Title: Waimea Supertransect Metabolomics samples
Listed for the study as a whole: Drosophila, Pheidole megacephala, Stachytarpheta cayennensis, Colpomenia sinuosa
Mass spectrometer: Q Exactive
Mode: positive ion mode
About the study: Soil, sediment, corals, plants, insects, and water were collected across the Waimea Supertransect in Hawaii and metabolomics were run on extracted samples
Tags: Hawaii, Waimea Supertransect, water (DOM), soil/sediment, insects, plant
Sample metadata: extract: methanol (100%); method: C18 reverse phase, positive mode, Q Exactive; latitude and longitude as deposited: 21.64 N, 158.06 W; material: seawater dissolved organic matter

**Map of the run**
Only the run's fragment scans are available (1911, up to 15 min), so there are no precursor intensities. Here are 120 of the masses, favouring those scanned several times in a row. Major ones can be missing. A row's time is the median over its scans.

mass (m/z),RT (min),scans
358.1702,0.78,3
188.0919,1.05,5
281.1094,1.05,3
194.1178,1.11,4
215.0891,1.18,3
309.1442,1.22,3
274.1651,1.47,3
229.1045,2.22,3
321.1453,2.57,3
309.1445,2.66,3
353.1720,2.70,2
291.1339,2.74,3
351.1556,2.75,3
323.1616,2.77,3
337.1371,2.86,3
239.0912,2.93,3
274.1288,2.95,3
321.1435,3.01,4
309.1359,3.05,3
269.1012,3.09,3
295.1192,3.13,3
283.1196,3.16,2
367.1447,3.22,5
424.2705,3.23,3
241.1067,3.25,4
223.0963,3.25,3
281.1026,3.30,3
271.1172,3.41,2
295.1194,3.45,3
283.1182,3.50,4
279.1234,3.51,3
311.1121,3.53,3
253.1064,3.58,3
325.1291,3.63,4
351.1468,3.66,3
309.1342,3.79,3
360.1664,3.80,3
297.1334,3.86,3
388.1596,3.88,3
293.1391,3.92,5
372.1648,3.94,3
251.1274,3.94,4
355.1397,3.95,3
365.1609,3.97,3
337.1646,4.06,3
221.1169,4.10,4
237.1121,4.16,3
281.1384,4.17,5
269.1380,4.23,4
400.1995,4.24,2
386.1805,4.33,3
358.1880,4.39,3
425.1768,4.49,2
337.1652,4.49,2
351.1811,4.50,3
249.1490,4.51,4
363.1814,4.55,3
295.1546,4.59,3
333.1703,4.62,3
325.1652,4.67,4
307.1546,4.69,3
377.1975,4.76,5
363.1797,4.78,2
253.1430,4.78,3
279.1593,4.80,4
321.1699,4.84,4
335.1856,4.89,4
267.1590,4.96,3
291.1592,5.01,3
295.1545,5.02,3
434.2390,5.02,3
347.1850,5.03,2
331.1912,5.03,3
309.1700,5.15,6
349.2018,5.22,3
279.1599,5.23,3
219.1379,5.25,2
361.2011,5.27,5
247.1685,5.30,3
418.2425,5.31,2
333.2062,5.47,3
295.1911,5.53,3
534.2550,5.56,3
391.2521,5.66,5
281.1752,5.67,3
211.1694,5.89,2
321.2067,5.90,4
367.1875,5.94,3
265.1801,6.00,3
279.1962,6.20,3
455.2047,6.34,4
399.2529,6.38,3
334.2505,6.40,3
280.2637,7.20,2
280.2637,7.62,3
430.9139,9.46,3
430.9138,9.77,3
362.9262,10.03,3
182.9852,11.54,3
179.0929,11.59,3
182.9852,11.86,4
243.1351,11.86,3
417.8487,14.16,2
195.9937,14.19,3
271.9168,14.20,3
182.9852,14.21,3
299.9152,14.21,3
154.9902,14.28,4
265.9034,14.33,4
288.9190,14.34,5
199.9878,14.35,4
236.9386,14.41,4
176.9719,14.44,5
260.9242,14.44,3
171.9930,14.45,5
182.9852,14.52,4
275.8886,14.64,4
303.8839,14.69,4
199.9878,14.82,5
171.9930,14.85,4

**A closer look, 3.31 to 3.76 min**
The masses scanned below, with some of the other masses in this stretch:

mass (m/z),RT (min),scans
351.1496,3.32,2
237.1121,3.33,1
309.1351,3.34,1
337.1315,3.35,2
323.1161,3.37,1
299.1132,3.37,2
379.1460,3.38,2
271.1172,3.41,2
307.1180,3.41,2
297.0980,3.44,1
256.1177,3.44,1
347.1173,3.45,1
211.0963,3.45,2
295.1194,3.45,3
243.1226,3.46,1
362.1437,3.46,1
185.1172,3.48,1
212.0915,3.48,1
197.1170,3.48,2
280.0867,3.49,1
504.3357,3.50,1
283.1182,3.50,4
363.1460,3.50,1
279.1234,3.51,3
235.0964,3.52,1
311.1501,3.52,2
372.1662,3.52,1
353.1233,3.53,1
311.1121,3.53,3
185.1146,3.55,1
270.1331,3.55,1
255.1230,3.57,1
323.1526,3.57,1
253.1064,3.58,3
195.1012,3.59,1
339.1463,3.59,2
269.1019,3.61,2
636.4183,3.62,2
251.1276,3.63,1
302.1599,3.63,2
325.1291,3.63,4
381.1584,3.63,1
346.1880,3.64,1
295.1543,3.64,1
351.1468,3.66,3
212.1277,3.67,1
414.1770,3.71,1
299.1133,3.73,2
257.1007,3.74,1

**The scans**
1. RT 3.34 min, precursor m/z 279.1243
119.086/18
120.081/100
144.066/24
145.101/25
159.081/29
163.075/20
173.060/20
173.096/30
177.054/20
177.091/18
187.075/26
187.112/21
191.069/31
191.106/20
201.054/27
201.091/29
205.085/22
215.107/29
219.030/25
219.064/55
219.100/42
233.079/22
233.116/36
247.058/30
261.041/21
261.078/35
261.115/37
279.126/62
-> Mass differences fit H2O to 261.115. Low-mass fragments fit 145.101 C11H13+, 120.081 C8H10N+, 119.086 C9H11+.

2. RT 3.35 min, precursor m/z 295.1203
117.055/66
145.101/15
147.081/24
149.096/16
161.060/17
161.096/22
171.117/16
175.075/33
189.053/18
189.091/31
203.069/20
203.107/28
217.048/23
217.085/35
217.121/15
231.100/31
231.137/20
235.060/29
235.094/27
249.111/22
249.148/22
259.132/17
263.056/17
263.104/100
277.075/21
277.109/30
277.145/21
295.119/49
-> Ion formula probably C15H19O6+.

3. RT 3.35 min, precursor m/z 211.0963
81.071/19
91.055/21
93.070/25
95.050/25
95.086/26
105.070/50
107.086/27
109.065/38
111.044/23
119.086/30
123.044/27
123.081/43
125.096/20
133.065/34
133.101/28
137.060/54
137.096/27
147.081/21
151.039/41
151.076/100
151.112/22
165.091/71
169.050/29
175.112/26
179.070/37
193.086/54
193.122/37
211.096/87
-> Ion formula C11H15O4+; adduct and structure open.
Peak assignments:
211.096: precursor
193.086: C11H13O3+ (loss of H2O)
179.070: C10H11O3+ (loss of CH4O)
169.050: C8H9O4+ (loss of C3H6)
165.091: C10H13O2+ (loss of CH2O2)
151.076: C9H11O2+ (loss of C2H4O2)
151.039: C8H7O3+ (loss of C3H8O)
147.081: C10H11O+ (loss of CH2O2 + H2O)
137.096: C9H13O+ (loss of C2H2O3)
137.060: C8H9O2+ (loss of C3H6O2)
133.101: C10H13+ (loss of CH2O4)
133.065: C9H9O+ (loss of C2H6O3)
125.096: C8H13O+ (loss of C3H2O3)
123.081: C8H11O+ (loss of C3H4O3)
123.044: C7H7O2+ (loss of C4H8O2)
119.086: C9H11+ (loss of C2H4O4)
111.044: C6H7O2+
109.065: C7H9O+
107.086: C8H11+
105.070: C8H9+
95.086: C7H11+
95.050: C6H7O+
93.070: C7H9+
91.055: C7H7+
81.071: C6H9+

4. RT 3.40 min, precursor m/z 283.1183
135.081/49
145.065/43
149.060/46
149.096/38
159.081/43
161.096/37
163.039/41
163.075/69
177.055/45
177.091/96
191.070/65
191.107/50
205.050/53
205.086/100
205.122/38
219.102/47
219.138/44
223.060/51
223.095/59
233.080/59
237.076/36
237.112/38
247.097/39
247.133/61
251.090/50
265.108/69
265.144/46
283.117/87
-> Ion formula C14H19O6+; adduct and structure open.
Peak assignments:
283.117: precursor
265.108: C14H17O5+ (loss of H2O)
247.097: C14H15O4+ (loss of 2 H2O)
237.076: C12H13O5+ (loss of C2H6O)
223.060: C11H11O5+ (loss of C3H8O)
219.102: C13H15O3+ (loss of CH2O2 + H2O)
205.086: C12H13O3+ (loss of C2H6O3)
205.050: C11H9O4+
191.107: C12H15O2+ (loss of C2H4O4)
191.070: C11H11O3+ (loss of C3H8O3)
177.091: C11H13O2+
177.055: C10H9O3+
163.075: C10H11O2+
163.039: C9H7O3+
161.096: C11H13O+
159.081: C11H11O+
149.096: C10H13O+
149.060: C9H9O2+
145.065: C10H9O+
135.081: C9H11O+

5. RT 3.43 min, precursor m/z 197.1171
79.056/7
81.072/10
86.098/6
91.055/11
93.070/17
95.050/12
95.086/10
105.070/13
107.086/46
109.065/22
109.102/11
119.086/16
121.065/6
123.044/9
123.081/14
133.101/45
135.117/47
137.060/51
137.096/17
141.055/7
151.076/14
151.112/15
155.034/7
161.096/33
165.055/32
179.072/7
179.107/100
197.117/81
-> Tentative: Loliolide (C11H16O3, [M+H]+), CC1(C)CC(O)CC2(C)OC(=O)C=C12, or a close isomer.
Peak assignments:
197.117: precursor
179.107: C11H15O2+ (loss of H2O)
161.096: C11H13O+ (loss of 2 H2O)
151.112: C10H15O+ (loss of CH2O2)
151.076: C9H11O2+ (loss of C2H6O)
137.096: C9H13O+ (loss of C2H4O2)
137.060: C8H9O2+ (loss of C3H8O)
135.117: C10H15+ (loss of CH2O3)
133.101: C10H13+ (loss of CH2O2 + H2O)
123.081: C8H11O+ (loss of C3H6O2)
123.044: C7H7O2+ (loss of C4H10O)
121.065: C8H9O+ (loss of C3H8O2)
119.086: C9H11+ (loss of C2H6O3)
109.102: C8H13+ (loss of C3H4O3)
109.065: C7H9O+ (loss of C4H8O2)
107.086: C8H11+ (loss of C3H6O3)
105.070: C8H9+ (loss of C3H8O3)
95.086: C7H11+
95.050: C6H7O+
93.070: C7H9+
91.055: C7H7+

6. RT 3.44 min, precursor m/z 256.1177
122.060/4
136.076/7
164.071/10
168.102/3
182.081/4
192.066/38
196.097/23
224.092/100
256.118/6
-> Ion formula C12H18NO5+; adduct and structure open.
Peak assignments:
256.118: precursor
224.092: C11H14NO4+ (loss of CH4O)
196.097: C10H14NO3+ (loss of C2H4O2)
192.066: C10H10NO3+
182.081: C9H12NO3+ (loss of C3H6O2)
164.071: C9H10NO2+ (loss of C3H8O3)
136.076: C8H10NO+
122.060: C7H8NO+

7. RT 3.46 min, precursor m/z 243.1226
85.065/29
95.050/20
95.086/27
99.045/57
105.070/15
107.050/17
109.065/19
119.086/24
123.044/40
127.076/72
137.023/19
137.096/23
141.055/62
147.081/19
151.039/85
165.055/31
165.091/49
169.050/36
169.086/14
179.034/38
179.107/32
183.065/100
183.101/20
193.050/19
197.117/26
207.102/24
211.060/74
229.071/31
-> Likely formula C12H18O5 ([M+H]+, ion C12H19O5+).
Peak assignments:
207.102: C12H15O3+ (loss of 2 H2O)
197.117: C11H17O3+ (loss of CH2O2)
183.101: C10H15O3+ (loss of C2H4O2)
183.065: C9H11O4+ (loss of C3H8O)
179.107: C11H15O2+ (loss of CH2O2 + H2O)
169.086: C9H13O3+ (loss of C3H6O2)
169.050: C8H9O4+ (loss of C4H10O)
165.091: C10H13O2+ (loss of C2H6O3)
165.055: C9H9O3+
147.081: C10H11O+
141.055: C7H9O3+
137.096: C9H13O+
127.076: C7H11O2+
123.044: C7H7O2+
119.086: C9H11+
109.065: C7H9O+
107.050: C7H7O+
105.070: C8H9+
99.045: C5H7O2+
95.086: C7H11+
95.050: C6H7O+
85.065: C5H9O+

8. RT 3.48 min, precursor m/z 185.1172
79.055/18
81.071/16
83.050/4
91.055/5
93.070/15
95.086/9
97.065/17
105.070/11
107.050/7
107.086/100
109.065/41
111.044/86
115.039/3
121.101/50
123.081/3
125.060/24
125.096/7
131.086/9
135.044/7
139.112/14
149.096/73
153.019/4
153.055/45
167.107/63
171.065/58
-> Ion formula C10H17O3+; adduct and structure open.
Peak assignments:
167.107: C10H15O2+ (loss of H2O)
149.096: C10H13O+ (loss of 2 H2O)
139.112: C9H15O+ (loss of CH2O2)
131.086: C10H11+ (loss of 3 H2O)
125.096: C8H13O+ (loss of C2H4O2)
125.060: C7H9O2+ (loss of C3H8O)
121.101: C9H13+ (loss of CH2O2 + H2O)
111.044: C6H7O2+ (loss of C4H10O)
109.065: C7H9O+ (loss of C3H8O2)
107.086: C8H11+ (loss of C2H6O3)
107.050: C7H7O+
105.070: C8H9+
97.065: C6H9O+ (loss of C4H8O2)
95.086: C7H11+ (loss of C3H6O3)
93.070: C7H9+ (loss of C3H8O3)
91.055: C7H7+
81.071: C6H9+
79.055: C6H7+

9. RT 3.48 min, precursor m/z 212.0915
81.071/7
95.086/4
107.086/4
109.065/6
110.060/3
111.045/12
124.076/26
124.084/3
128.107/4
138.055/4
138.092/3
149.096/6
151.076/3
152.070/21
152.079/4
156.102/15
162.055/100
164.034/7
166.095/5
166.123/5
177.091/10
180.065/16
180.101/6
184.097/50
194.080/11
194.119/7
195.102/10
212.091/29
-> Ion formula probably C10H14NO4+. This ion alone may not settle the call.
Peak assignments:
212.091: precursor
184.097: C9H14NO3+ (loss of CO)
164.034: C8H6NO3+
162.055: C9H8NO2+
156.102: C8H14NO2+ (loss of C2O2)
111.045: C6H7O2+
109.065: C7H9O+
107.086: C8H11+
81.071: C6H9+

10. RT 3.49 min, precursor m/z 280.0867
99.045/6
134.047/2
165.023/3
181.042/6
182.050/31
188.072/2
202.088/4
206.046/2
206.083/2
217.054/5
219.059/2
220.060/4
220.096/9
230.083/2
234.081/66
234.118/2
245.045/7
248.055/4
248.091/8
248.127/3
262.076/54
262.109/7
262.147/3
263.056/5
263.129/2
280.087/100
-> Likely formula C11H13N5O2S ([M+H]+, ion C11H14N5O2S+).
Peak assignments:
280.087: precursor
262.076: C11H12N5OS+ (loss of H2O)
234.081: C10H12N5S+ (loss of CH2O2)
220.096: C10H12N4O2+•
217.054: C10H9N4S+ (loss of CH5NO2)
182.050: C6H8N5S+ (loss of C5H6O2)
165.023: C6H5N4S+
99.045: C5H7O2+
Chance of each structure for C11H13N5O2S [M+H]+:
CSc1nc(NCC=C(C)C(=O)O)c2[nH]cnc2n1 (in silico): 22%
something else: 78%

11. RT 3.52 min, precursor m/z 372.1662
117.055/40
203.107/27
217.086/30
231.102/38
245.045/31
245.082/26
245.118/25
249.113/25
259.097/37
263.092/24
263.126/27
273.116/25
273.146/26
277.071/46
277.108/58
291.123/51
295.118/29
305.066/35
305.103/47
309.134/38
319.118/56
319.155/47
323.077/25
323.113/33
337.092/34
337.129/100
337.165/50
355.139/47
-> Likely formula C17H22O8 ([M+NH4]+, ion C17H26NO8+).
Peak assignments:
355.139: C17H23O8+ (loss of NH3)
337.129: C17H21O7+ (loss of H2O + NH3)
323.113: C16H19O7+
319.118: C17H19O6+ (loss of 2 H2O + NH3)
309.134: C16H21O6+ (loss of CH5NO2)
305.103: C16H17O6+
295.118: C15H19O6+ (loss of C2H7NO2)
291.123: C16H19O5+
277.108: C15H17O5+
277.071: C14H13O6+
263.092: C14H15O5+
259.097: C15H15O4+
249.113: C14H17O4+
245.118: C15H17O3+
245.082: C14H13O4+
231.102: C14H15O3+
203.107: C13H15O2+
117.055: C5H9O3+

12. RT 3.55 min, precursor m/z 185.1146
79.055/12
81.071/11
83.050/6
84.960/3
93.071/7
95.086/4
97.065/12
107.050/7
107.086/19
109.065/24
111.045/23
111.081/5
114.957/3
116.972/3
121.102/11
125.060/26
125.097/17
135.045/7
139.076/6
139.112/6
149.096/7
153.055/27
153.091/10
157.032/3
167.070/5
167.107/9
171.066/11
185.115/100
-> Ion formula C8H18NaO3+; adduct and structure open. This ion alone may not settle the call.

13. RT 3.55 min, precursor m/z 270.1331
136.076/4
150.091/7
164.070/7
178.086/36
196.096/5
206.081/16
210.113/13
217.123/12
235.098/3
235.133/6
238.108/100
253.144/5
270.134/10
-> Ion formula C13H20NO5+; adduct and structure open.
Peak assignments:
270.134: precursor
238.108: C12H16NO4+ (loss of CH4O)
210.113: C11H16NO3+ (loss of C2H4O2)
206.081: C11H12NO3+
178.086: C10H12NO2+ (loss of C3H8O3)
164.070: C9H10NO2+
150.091: C9H12NO+

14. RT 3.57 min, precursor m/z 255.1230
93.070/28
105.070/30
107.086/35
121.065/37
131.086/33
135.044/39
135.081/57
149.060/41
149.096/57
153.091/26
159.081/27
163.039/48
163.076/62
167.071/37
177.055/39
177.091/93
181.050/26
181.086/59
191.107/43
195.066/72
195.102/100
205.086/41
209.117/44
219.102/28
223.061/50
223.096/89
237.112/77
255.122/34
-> Likely formula C13H18O5 ([M+H]+, ion C13H19O5+).
Peak assignments:
255.122: precursor
237.112: C13H17O4+ (loss of H2O)
223.096: C12H15O4+ (loss of CH4O)
219.102: C13H15O3+ (loss of 2 H2O)
209.117: C12H17O3+ (loss of CH2O2)
205.086: C12H13O3+
195.102: C11H15O3+ (loss of C2H4O2)
195.066: C10H11O4+ (loss of C3H8O)
191.107: C12H15O2+ (loss of CH2O2 + H2O)
181.086: C10H13O3+ (loss of C3H6O2)
181.050: C9H9O4+ (loss of C4H10O)
177.091: C11H13O2+ (loss of C2H6O3)
177.055: C10H9O3+
167.071: C9H11O3+ (loss of C4H8O2)
163.076: C10H11O2+ (loss of C3H8O3)
159.081: C11H11O+
153.091: C9H13O2+
149.096: C10H13O+
149.060: C9H9O2+
135.081: C9H11O+
135.044: C8H7O2+
131.086: C10H11+
121.065: C8H9O+
107.086: C8H11+
105.070: C8H9+
93.070: C7H9+

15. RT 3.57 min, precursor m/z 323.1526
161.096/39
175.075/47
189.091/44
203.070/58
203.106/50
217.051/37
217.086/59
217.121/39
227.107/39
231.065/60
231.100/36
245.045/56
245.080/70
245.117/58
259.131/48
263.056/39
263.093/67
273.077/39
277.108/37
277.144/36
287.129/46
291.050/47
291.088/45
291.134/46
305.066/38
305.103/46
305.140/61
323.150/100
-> Likely metal adduct ion.

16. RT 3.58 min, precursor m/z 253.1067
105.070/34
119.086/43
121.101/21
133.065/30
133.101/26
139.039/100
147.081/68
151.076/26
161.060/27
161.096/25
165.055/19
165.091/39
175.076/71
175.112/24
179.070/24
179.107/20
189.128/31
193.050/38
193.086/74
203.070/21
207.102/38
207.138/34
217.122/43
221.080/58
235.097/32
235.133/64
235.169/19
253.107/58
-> Ion formula C13H17O5+; adduct and structure open.
Peak assignments:
253.107: precursor
235.097: C13H15O4+ (loss of H2O)
207.102: C12H15O3+ (loss of CH2O2)
203.070: C12H11O3+
193.086: C11H13O3+ (loss of C2H4O2)
193.050: C10H9O4+ (loss of C3H8O)
179.107: C11H15O2+ (loss of C2H2O3)
179.070: C10H11O3+ (loss of C3H6O2)
175.112: C12H15O+ (loss of CH2O4)
175.076: C11H11O2+ (loss of C2H6O3)
165.091: C10H13O2+ (loss of C3H4O3)
165.055: C9H9O3+ (loss of C4H8O2)
161.096: C11H13O+ (loss of C2H4O4)
161.060: C10H9O2+ (loss of C3H8O3)
151.076: C9H11O2+
147.081: C10H11O+
139.039: C7H7O3+
133.101: C10H13+
133.065: C9H9O+
121.101: C9H13+
119.086: C9H11+
105.070: C8H9+

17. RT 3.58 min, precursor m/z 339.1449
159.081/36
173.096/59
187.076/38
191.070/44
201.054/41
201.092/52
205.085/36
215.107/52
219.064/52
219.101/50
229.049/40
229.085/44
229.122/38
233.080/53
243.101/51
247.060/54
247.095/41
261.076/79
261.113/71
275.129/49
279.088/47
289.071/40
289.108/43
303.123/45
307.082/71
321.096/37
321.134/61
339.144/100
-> Likely metal adduct ion.

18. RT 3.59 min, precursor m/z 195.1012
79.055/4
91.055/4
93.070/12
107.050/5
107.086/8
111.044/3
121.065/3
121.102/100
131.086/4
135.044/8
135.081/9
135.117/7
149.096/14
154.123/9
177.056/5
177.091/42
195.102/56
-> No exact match. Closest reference: 2-Methyl-3-methoxy-4-phenylbutyric acid, COC(Cc1ccccc1)C(C)C(=O)O ([M+H]+ 209.1172), shifted by -14.0157 (-CH2). So [M+H]+ of C11H14O3. The scaffold is a hypothesis.
Peak assignments:
195.102: precursor
177.091: C11H13O2+ (loss of H2O)
149.096: C10H13O+ (loss of CH2O2)
135.081: C9H11O+ (loss of C2H4O2)
135.044: C8H7O2+ (loss of C3H8O)
131.086: C10H11+ (loss of CH2O2 + H2O)
121.102: C9H13+ (loss of C2H2O3)
107.086: C8H11+ (loss of C3H4O3)
107.050: C7H7O+ (loss of C4H8O2)
93.070: C7H9+
91.055: C7H7+
79.055: C6H7+

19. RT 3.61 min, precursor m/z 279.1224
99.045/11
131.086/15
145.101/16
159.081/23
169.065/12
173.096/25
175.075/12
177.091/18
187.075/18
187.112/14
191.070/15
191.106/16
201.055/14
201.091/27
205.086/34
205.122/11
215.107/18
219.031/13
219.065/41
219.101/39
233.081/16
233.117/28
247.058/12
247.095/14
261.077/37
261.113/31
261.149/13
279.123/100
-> Likely formula C15H18O5 ([M+H]+, ion C15H19O5+).
Peak assignments:
279.123: precursor
261.113: C15H17O4+ (loss of H2O)
233.117: C14H17O3+ (loss of CH2O2)
233.081: C13H13O4+ (loss of C2H6O)
219.065: C12H11O4+ (loss of C3H8O)
215.107: C14H15O2+ (loss of CH2O2 + H2O)
201.091: C13H13O2+ (loss of C2H6O3)
201.055: C12H9O3+
191.106: C12H15O2+ (loss of C3H4O3)
191.070: C11H11O3+ (loss of C4H8O2)
187.112: C13H15O+ (loss of C2H4O4)
187.075: C12H11O2+ (loss of C3H8O3)
177.091: C11H13O2+
175.075: C11H11O2+
173.096: C12H13O+
169.065: C12H9O+
159.081: C11H11O+
145.101: C11H13+
131.086: C10H11+
99.045: C5H7O2+

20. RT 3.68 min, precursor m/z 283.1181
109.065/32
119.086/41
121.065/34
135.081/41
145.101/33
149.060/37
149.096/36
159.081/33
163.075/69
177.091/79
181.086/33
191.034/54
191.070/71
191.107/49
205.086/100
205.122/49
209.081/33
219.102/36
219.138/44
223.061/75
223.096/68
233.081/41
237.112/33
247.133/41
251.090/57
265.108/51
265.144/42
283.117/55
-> Ion formula C14H19O6+; adduct and structure open.
Peak assignments:
283.117: precursor
265.108: C14H17O5+ (loss of H2O)
233.081: C13H13O4+
223.061: C11H11O5+ (loss of C3H8O)
219.102: C13H15O3+ (loss of CH2O2 + H2O)
209.081: C11H13O4+ (loss of C3H6O2)
205.122: C13H17O2+ (loss of CH2O4)
205.086: C12H13O3+ (loss of C2H6O3)
191.107: C12H15O2+ (loss of C2H4O4)
191.070: C11H11O3+ (loss of C3H8O3)
181.086: C10H13O3+
177.091: C11H13O2+
163.075: C10H11O2+
159.081: C11H11O+
149.096: C10H13O+
149.060: C9H9O2+
145.101: C11H13+
135.081: C9H11O+
121.065: C8H9O+
119.086: C9H11+
109.065: C7H9O+

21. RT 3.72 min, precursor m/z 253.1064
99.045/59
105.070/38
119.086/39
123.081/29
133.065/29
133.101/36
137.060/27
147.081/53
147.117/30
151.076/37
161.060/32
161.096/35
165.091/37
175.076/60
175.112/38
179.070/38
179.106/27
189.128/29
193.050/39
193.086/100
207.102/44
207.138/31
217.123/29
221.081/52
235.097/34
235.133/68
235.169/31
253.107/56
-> Ion formula C13H17O5+; adduct and structure open.
Peak assignments:
253.107: precursor
235.097: C13H15O4+ (loss of H2O)
221.081: C12H13O4+ (loss of CH4O)
207.102: C12H15O3+ (loss of CH2O2)
193.086: C11H13O3+ (loss of C2H4O2)
193.050: C10H9O4+ (loss of C3H8O)
179.106: C11H15O2+ (loss of C2H2O3)
179.070: C10H11O3+ (loss of C3H6O2)
175.112: C12H15O+ (loss of CH2O4)
175.076: C11H11O2+ (loss of C2H6O3)
165.091: C10H13O2+ (loss of C3H4O3)
161.096: C11H13O+ (loss of C2H4O4)
161.060: C10H9O2+ (loss of C3H8O3)
151.076: C9H11O2+
147.117: C11H15+
147.081: C10H11O+
137.060: C8H9O2+
133.101: C10H13+
133.065: C9H9O+
123.081: C8H11O+
119.086: C9H11+
105.070: C8H9+
99.045: C5H7O2+

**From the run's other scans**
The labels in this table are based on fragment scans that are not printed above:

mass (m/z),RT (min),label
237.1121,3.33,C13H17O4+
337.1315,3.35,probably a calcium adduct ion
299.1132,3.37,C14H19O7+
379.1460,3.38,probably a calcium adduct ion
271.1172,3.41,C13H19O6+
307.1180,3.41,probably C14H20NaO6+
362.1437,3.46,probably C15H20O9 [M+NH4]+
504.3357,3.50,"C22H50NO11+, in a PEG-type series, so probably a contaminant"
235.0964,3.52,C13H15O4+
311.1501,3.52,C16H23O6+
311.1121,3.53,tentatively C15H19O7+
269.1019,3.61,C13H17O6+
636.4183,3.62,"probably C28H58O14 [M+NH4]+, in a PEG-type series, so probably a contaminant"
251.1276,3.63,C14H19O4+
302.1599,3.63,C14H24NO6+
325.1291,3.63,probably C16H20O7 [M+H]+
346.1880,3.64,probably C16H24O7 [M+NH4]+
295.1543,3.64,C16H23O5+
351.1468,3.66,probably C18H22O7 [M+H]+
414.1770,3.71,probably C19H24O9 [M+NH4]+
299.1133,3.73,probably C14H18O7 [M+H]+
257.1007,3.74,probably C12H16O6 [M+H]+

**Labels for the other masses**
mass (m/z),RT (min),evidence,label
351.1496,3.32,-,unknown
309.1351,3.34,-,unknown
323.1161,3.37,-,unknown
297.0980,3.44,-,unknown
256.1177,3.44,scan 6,C12H18NO5+
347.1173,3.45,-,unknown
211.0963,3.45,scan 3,C11H15O4+
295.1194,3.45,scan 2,tentatively C15H19O6+
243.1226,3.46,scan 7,probably C12H18O5 [M+H]+
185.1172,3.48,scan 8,C10H17O3+
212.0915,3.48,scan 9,tentatively C10H14NO4+
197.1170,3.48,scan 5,"tentatively Loliolide or an isomer, C11H16O3 [M+H]+"
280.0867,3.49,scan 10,probably C11H13N5O2S [M+H]+
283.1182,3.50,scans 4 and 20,C14H19O6+
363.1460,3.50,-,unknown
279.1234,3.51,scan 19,probably C15H18O5 [M+H]+
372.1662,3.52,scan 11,probably C17H22O8 [M+NH4]+
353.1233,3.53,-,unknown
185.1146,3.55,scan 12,probably C8H18NaO3+
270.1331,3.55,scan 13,C13H20NO5+
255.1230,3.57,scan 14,probably C13H18O5 [M+H]+
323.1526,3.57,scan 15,probably a metal adduct ion
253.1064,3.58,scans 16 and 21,C13H17O5+
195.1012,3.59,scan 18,probably C11H14O3 [M+H]+
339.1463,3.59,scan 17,probably a metal adduct ion
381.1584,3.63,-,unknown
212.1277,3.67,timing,probably [M+NH4]+ of the molecule that gives 195.1012 (C11H14O3)

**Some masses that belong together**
- At 3.59 min, 2 masses probably come from one molecule, C11H14O3: 195.1012 [M+H]+ and 212.1277 [M+NH4]+.